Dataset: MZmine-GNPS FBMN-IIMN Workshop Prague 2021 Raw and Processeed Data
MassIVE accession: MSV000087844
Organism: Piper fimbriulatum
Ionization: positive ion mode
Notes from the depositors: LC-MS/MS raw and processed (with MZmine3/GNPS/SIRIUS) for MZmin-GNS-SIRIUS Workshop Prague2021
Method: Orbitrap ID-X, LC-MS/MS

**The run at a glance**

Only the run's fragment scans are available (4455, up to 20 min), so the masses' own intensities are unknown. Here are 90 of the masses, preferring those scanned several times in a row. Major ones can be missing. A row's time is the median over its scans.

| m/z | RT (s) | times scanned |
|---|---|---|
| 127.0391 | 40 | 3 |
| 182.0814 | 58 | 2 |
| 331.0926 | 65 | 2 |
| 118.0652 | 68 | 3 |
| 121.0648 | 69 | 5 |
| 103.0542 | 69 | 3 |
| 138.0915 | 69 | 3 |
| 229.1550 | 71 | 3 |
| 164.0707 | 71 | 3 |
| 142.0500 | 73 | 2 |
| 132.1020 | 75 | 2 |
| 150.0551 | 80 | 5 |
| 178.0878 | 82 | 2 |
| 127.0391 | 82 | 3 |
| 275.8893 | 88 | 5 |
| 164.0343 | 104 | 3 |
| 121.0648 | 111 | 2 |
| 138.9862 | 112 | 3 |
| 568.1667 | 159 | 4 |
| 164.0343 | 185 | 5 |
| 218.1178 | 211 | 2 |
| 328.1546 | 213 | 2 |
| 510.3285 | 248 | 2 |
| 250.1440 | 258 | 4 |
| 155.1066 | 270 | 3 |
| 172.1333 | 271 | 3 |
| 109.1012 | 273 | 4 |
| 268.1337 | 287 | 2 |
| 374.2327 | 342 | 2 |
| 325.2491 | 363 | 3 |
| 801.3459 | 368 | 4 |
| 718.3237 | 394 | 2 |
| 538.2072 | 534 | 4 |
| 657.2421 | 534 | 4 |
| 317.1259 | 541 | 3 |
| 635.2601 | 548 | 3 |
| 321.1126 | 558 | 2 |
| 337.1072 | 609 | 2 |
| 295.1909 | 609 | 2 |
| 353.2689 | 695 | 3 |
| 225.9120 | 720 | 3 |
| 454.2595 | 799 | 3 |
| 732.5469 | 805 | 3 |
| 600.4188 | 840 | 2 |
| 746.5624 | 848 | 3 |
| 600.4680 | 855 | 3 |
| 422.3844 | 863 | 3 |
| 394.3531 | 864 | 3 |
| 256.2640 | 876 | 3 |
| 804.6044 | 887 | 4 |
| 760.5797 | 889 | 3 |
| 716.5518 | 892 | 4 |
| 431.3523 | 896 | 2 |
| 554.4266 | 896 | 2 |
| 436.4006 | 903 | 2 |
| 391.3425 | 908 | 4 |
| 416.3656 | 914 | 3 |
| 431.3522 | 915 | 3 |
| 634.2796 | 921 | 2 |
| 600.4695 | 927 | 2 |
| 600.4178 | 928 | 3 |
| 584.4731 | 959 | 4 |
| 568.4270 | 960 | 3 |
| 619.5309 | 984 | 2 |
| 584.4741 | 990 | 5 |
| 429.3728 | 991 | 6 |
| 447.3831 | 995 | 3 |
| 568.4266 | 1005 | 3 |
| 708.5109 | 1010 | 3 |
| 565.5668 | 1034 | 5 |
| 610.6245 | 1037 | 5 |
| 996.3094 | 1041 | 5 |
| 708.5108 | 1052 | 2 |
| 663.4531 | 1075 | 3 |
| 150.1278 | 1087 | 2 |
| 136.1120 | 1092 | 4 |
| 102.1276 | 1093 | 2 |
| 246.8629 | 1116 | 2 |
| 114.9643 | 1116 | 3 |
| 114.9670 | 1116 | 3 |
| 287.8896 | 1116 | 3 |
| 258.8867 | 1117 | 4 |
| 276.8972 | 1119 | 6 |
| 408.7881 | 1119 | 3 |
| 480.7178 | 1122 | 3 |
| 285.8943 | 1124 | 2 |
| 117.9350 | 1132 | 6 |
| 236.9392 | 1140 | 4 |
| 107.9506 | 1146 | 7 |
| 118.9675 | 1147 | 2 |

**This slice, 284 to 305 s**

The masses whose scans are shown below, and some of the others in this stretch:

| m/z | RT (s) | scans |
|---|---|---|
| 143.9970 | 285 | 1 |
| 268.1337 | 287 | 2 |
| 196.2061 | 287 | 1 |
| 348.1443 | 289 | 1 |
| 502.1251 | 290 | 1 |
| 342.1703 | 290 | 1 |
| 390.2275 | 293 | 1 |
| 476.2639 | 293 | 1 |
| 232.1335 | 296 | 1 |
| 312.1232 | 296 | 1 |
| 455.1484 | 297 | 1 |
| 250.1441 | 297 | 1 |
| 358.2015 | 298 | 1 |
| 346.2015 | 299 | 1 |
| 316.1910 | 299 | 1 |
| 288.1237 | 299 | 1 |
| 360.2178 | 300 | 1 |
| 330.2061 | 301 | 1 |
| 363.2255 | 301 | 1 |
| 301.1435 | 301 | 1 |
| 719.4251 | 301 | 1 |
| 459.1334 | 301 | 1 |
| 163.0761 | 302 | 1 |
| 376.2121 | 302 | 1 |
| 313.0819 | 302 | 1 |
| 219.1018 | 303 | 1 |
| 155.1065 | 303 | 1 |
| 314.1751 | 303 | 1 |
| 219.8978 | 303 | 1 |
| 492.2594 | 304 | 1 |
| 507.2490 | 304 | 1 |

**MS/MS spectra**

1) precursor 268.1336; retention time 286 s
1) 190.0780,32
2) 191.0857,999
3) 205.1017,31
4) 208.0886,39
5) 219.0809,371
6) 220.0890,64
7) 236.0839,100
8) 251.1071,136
The ion is C17H18NO2+. Class: Aporphines.
Assigned peaks:
191.0857 = C15H11+ (loss of C2H7NO2)

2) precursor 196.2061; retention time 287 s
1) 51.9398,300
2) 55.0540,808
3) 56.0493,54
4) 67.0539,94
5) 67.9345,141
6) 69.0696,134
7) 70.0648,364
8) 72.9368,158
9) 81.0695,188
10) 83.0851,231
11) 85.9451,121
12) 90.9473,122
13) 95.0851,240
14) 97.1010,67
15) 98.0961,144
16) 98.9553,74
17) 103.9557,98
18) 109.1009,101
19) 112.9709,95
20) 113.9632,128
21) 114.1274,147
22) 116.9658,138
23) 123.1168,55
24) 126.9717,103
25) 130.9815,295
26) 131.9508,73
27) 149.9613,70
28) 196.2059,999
C13H26N+; most likely C13H25N as [M+H]+. No structure assigned.
Assigned peaks:
55.0540 = C4H7+ (loss of C9H19N)
56.0493 = C3H6N+ (loss of C10H20)
67.0539 = C5H7+ (loss of C8H19N)
69.0696 = C5H9+ (loss of C8H17N)
70.0648 = C4H8N+ (loss of C9H18)
81.0695 = C6H9+ (loss of C7H17N)
83.0851 = C6H11+ (loss of C7H15N)
95.0851 = C7H11+ (loss of C6H15N)
97.1010 = C7H13+ (loss of C6H13N)
98.0961 = C6H12N+ (loss of C7H14)
109.1009 = C8H13+ (loss of C5H13N)
114.1274 = C7H16N+ (loss of C6H10)
123.1168 = C9H15+ (loss of C4H11N)
196.2059 = C13H26N+ precursor

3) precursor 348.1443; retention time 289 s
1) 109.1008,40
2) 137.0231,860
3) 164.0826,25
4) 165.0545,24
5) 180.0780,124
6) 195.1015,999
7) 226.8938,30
The ion is C18H22NO6+.
Assigned peaks:
137.0231 = C7H5O3+
180.0780 = C10H12O3+•
195.1015 = C11H15O3+ (loss of C7H7NO3)

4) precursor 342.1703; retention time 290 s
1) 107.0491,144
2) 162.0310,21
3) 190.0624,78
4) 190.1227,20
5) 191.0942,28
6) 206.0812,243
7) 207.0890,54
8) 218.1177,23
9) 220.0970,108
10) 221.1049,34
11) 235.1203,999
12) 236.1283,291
The ion is C20H24NO4+.
Assigned peaks:
107.0491 = C7H7O+
206.0812 = C11H12NO3+ (loss of C9H12O)
220.0970 = C12H14NO3+ (loss of C8H10O)
235.1203 = C13H17NO3+•
236.1283 = C13H18NO3+ (loss of C7H6O)

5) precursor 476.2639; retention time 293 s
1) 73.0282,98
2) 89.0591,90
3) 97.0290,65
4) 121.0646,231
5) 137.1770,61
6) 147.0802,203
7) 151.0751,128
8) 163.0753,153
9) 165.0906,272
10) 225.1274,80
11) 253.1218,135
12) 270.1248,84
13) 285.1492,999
Small ions: 151.0751 C9H11O2+, 121.0646 C8H9O+, 89.0591 C4H9O2+, 73.0282 C3H5O2+.

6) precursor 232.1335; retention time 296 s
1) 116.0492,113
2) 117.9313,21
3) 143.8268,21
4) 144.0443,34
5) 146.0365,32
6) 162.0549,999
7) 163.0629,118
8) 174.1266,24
The ion is C14H18NO2+.
Assigned peaks:
116.0492 = C8H6N+ (loss of C6H12O2)
162.0549 = C9H8NO2+ (loss of C5H10)
163.0629 = C9H9NO2+•

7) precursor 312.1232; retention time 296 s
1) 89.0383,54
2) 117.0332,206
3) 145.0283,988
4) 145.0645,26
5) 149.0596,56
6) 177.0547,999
The ion is C18H18NO4+.
Assigned peaks:
89.0383 = C7H5+
117.0332 = C8H5O+ (loss of C10H13NO3)
145.0283 = C9H5O2+ (loss of C9H13NO2)
149.0596 = C9H9O2+ (loss of C9H9NO2)
177.0547 = C10H9O3+ (loss of C8H9NO)

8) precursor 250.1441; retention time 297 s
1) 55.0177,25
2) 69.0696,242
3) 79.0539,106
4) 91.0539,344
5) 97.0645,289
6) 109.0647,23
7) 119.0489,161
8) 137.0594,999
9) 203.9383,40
The ion is C14H20NO3+.
Assigned peaks:
69.0696 = C5H9+ (loss of C9H11NO3)
79.0539 = C6H7+ (loss of C8H13NO3)
91.0539 = C7H7+ (loss of C7H13NO3)
97.0645 = C6H9O+ (loss of C8H11NO2)
119.0489 = C8H7O+ (loss of C6H13NO2)
137.0594 = C8H9O2+ (loss of C6H11NO)

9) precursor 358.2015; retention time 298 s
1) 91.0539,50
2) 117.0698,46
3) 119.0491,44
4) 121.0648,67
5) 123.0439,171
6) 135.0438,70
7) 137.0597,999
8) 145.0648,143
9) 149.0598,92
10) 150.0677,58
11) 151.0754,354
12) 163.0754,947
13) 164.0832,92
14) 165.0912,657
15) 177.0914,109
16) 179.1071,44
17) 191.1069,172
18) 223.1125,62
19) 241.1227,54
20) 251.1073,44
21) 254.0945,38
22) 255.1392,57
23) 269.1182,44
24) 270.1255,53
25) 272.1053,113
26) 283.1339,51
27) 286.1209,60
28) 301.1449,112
The ion is C21H28NO4+.
Assigned peaks:
91.0539 = C7H7+
117.0698 = C9H9+
119.0491 = C8H7O+
121.0648 = C8H9O+
123.0439 = C7H7O2+
135.0438 = C8H7O2+
137.0597 = C8H9O2+
145.0648 = C10H9O+
149.0598 = C9H9O2+
151.0754 = C9H11O2+
163.0754 = C10H11O2+ (loss of C11H17NO2)
165.0912 = C10H13O2+ (loss of C11H15NO2)
177.0914 = C11H13O2+ (loss of C10H15NO2)
179.1071 = C11H15O2+ (loss of C10H13NO2)
191.1069 = C12H15O2+ (loss of C9H13NO2)

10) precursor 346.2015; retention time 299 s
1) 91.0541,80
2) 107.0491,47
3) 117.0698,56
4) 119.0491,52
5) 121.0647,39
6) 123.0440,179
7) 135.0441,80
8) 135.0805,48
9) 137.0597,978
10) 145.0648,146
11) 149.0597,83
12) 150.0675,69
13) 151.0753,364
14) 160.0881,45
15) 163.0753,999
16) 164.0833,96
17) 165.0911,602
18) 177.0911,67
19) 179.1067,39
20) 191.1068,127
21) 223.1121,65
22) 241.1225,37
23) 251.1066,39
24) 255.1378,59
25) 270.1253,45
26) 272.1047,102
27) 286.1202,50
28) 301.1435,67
The ion is C20H28NO4+.
Assigned peaks:
91.0541 = C7H7+
107.0491 = C7H7O+
117.0698 = C9H9+
119.0491 = C8H7O+
123.0440 = C7H7O2+
135.0441 = C8H7O2+
135.0805 = C9H11O+
137.0597 = C8H9O2+
145.0648 = C10H9O+
149.0597 = C9H9O2+ (loss of C11H19NO2)
151.0753 = C9H11O2+ (loss of C11H17NO2)
163.0753 = C10H11O2+ (loss of C10H17NO2)
165.0911 = C10H13O2+ (loss of C10H15NO2)
177.0911 = C11H13O2+ (loss of C9H15NO2)
191.1068 = C12H15O2+ (loss of C8H13NO2)
255.1378 = C17H19O2+ (loss of C3H9NO2)
272.1047 = C16H16O4+•
301.1435 = C18H21O4+ (loss of C2H7N)

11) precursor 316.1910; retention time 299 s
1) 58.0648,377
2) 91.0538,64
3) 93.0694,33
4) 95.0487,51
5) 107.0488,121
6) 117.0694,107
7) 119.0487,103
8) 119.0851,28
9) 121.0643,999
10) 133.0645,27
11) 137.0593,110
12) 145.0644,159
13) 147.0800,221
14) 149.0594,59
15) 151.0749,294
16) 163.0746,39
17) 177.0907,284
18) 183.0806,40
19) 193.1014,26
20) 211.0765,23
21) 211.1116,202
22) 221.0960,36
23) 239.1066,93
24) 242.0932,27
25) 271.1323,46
C19H26NO3+; most likely C19H25NO3 as [M+H]+. No structure assigned. Class: Stilbenes.
Assigned peaks:
58.0648 = C3H8N+
91.0538 = C7H7+
95.0487 = C6H7O+
107.0488 = C7H7O+
117.0694 = C9H9+ (loss of C10H17NO3)
119.0487 = C8H7O+ (loss of C11H19NO2)
121.0643 = C8H9O+ (loss of C11H17NO2)
137.0593 = C8H9O2+ (loss of C11H17NO)
145.0644 = C10H9O+ (loss of C9H17NO2)
147.0800 = C10H11O+ (loss of C9H15NO2)
149.0594 = C9H9O2+ (loss of C10H17NO)
151.0749 = C9H11O2+ (loss of C10H15NO)
177.0907 = C11H13O2+ (loss of C8H13NO)
183.0806 = C13H11O+ (loss of C6H15NO2)
211.1116 = C15H15O+ (loss of C4H11NO2)
239.1066 = C16H15O2+
271.1323 = C17H19O3+ (loss of C2H7N)

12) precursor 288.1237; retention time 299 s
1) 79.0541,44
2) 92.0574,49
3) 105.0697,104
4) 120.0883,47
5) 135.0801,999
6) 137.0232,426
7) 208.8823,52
The ion is C16H18NO4+.
Assigned peaks:
79.0541 = C6H7+
105.0697 = C8H9+ (loss of C8H9NO4)
135.0801 = C9H11O+ (loss of C7H7NO3)
137.0232 = C7H5O3+ (loss of C9H13NO)

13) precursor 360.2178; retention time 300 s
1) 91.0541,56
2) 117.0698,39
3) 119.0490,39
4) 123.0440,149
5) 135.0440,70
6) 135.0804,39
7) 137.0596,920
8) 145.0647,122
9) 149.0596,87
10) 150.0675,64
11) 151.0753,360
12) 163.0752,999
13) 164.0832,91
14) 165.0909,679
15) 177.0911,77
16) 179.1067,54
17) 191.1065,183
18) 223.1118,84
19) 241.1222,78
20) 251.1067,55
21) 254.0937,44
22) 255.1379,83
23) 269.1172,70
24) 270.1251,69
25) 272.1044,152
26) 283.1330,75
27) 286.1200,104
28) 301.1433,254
The ion is C21H30NO4+.
Assigned peaks:
91.0541 = C7H7+
123.0440 = C7H7O2+
135.0440 = C8H7O2+
137.0596 = C8H9O2+
145.0647 = C10H9O+
149.0596 = C9H9O2+
151.0753 = C9H11O2+
163.0752 = C10H11O2+ (loss of C11H19NO2)
165.0909 = C10H13O2+ (loss of C11H17NO2)
177.0911 = C11H13O2+ (loss of C10H17NO2)
179.1067 = C11H15O2+ (loss of C10H15NO2)
191.1065 = C12H15O2+ (loss of C9H15NO2)
241.1222 = C16H17O2+ (loss of C5H13NO2)
255.1379 = C17H19O2+ (loss of C4H11NO2)
272.1044 = C16H16O4+•
283.1330 = C18H19O3+
286.1200 = C17H18O4+•
301.1433 = C18H21O4+ (loss of C3H9N)

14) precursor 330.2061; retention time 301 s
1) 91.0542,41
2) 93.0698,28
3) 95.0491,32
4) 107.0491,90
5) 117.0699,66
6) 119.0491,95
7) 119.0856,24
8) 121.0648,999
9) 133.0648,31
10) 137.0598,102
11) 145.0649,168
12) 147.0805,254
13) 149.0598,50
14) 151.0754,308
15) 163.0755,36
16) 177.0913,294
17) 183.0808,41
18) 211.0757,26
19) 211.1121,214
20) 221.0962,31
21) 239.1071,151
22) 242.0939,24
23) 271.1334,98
The ion is C20H28NO3+.
Assigned peaks:
91.0542 = C7H7+
107.0491 = C7H7O+
117.0699 = C9H9+
119.0491 = C8H7O+
121.0648 = C8H9O+
137.0598 = C8H9O2+ (loss of C12H19NO)
145.0649 = C10H9O+ (loss of C10H19NO2)
147.0805 = C10H11O+ (loss of C10H17NO2)
149.0598 = C9H9O2+ (loss of C11H19NO)
151.0754 = C9H11O2+ (loss of C11H17NO)
177.0913 = C11H13O2+ (loss of C9H15NO)
183.0808 = C13H11O+ (loss of C7H17NO2)
211.1121 = C15H15O+ (loss of C5H13NO2)

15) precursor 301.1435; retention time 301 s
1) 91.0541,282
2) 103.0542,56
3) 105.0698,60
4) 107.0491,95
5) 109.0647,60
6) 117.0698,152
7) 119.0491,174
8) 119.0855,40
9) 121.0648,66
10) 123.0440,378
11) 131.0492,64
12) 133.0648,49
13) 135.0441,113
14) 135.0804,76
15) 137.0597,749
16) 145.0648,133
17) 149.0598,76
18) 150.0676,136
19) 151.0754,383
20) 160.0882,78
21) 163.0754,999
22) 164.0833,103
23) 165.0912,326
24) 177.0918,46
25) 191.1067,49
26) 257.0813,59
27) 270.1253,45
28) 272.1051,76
The ion is C18H21O4+.
Assigned peaks:
91.0541 = C7H7+
103.0542 = C8H7+ (loss of C10H14O4)
105.0698 = C8H9+ (loss of C10H12O4)
107.0491 = C7H7O+ (loss of C11H14O3)
109.0647 = C7H9O+ (loss of C11H12O3)
117.0698 = C9H9+ (loss of C9H12O4)
119.0491 = C8H7O+ (loss of C10H14O3)
119.0855 = C9H11+ (loss of C9H10O4)
121.0648 = C8H9O+ (loss of C10H12O3)
123.0440 = C7H7O2+ (loss of C11H14O2)
131.0492 = C9H7O+ (loss of C9H14O3)
133.0648 = C9H9O+ (loss of C9H12O3)
135.0441 = C8H7O2+ (loss of C10H14O2)
135.0804 = C9H11O+ (loss of C9H10O3)
137.0597 = C8H9O2+ (loss of C10H12O2)
145.0648 = C10H9O+ (loss of C8H12O3)
149.0598 = C9H9O2+ (loss of C9H12O2)
150.0676 = C9H10O2+•
151.0754 = C9H11O2+ (loss of C9H10O2)
163.0754 = C10H11O2+ (loss of C8H10O2)
164.0833 = C10H12O2+•
165.0912 = C10H13O2+ (loss of C8H8O2)
191.1067 = C12H15O2+ (loss of C6H6O2)

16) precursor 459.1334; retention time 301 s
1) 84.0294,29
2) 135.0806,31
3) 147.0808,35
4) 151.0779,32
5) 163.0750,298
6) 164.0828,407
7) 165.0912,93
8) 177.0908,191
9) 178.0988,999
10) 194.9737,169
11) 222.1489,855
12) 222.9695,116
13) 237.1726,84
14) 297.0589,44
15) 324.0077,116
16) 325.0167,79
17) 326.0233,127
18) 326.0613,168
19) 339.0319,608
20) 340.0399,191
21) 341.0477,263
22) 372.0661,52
Small ions: 165.0912 C10H13O2+. Tentative formulas, best first: C21H23N4O6S+ 0.42.

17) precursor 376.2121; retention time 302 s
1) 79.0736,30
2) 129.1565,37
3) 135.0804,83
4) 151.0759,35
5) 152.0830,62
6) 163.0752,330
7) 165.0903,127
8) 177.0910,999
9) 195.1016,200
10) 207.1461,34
The ion is C21H30NO5+.
Assigned peaks:
135.0804 = C9H11O+
163.0752 = C10H11O2+
165.0903 = C10H13O2+
177.0910 = C11H13O2+ (loss of C10H17NO3)
195.1016 = C11H15O3+ (loss of C10H15NO2)

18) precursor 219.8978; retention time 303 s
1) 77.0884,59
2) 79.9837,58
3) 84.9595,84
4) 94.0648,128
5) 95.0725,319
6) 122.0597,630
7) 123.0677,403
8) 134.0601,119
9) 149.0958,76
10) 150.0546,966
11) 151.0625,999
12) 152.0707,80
Unknown.

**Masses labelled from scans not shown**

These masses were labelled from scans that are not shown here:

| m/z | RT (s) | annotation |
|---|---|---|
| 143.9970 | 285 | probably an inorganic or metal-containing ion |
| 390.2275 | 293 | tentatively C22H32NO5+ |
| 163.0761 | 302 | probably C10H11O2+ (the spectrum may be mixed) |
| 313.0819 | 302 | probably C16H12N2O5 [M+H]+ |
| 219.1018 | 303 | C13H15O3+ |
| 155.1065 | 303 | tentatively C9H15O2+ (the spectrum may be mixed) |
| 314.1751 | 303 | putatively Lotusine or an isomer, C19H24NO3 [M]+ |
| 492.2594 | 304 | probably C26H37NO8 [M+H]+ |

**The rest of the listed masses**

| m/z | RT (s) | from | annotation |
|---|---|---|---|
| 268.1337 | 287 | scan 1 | C17H18NO2+ |
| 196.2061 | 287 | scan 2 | probably C13H25N [M+H]+ |
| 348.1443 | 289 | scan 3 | C18H22NO6+ |
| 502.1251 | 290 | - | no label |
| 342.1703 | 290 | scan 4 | C20H24NO4+ |
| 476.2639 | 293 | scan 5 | no label |
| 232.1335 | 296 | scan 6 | C14H18NO2+ |
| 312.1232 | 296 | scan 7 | C18H18NO4+ |
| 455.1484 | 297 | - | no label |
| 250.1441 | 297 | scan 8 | C14H20NO3+ |
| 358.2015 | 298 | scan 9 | C21H28NO4+ |
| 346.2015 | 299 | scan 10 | C20H28NO4+ |
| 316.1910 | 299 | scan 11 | probably C19H25NO3 [M+H]+ |
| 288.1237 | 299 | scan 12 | C16H18NO4+ |
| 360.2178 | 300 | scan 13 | C21H30NO4+ |
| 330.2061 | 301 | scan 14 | C20H28NO3+ |
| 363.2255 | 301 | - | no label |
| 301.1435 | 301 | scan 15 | C18H21O4+ |
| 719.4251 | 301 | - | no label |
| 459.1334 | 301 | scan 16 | no label |
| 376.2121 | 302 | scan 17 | C21H30NO5+ |
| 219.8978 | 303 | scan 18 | no label |
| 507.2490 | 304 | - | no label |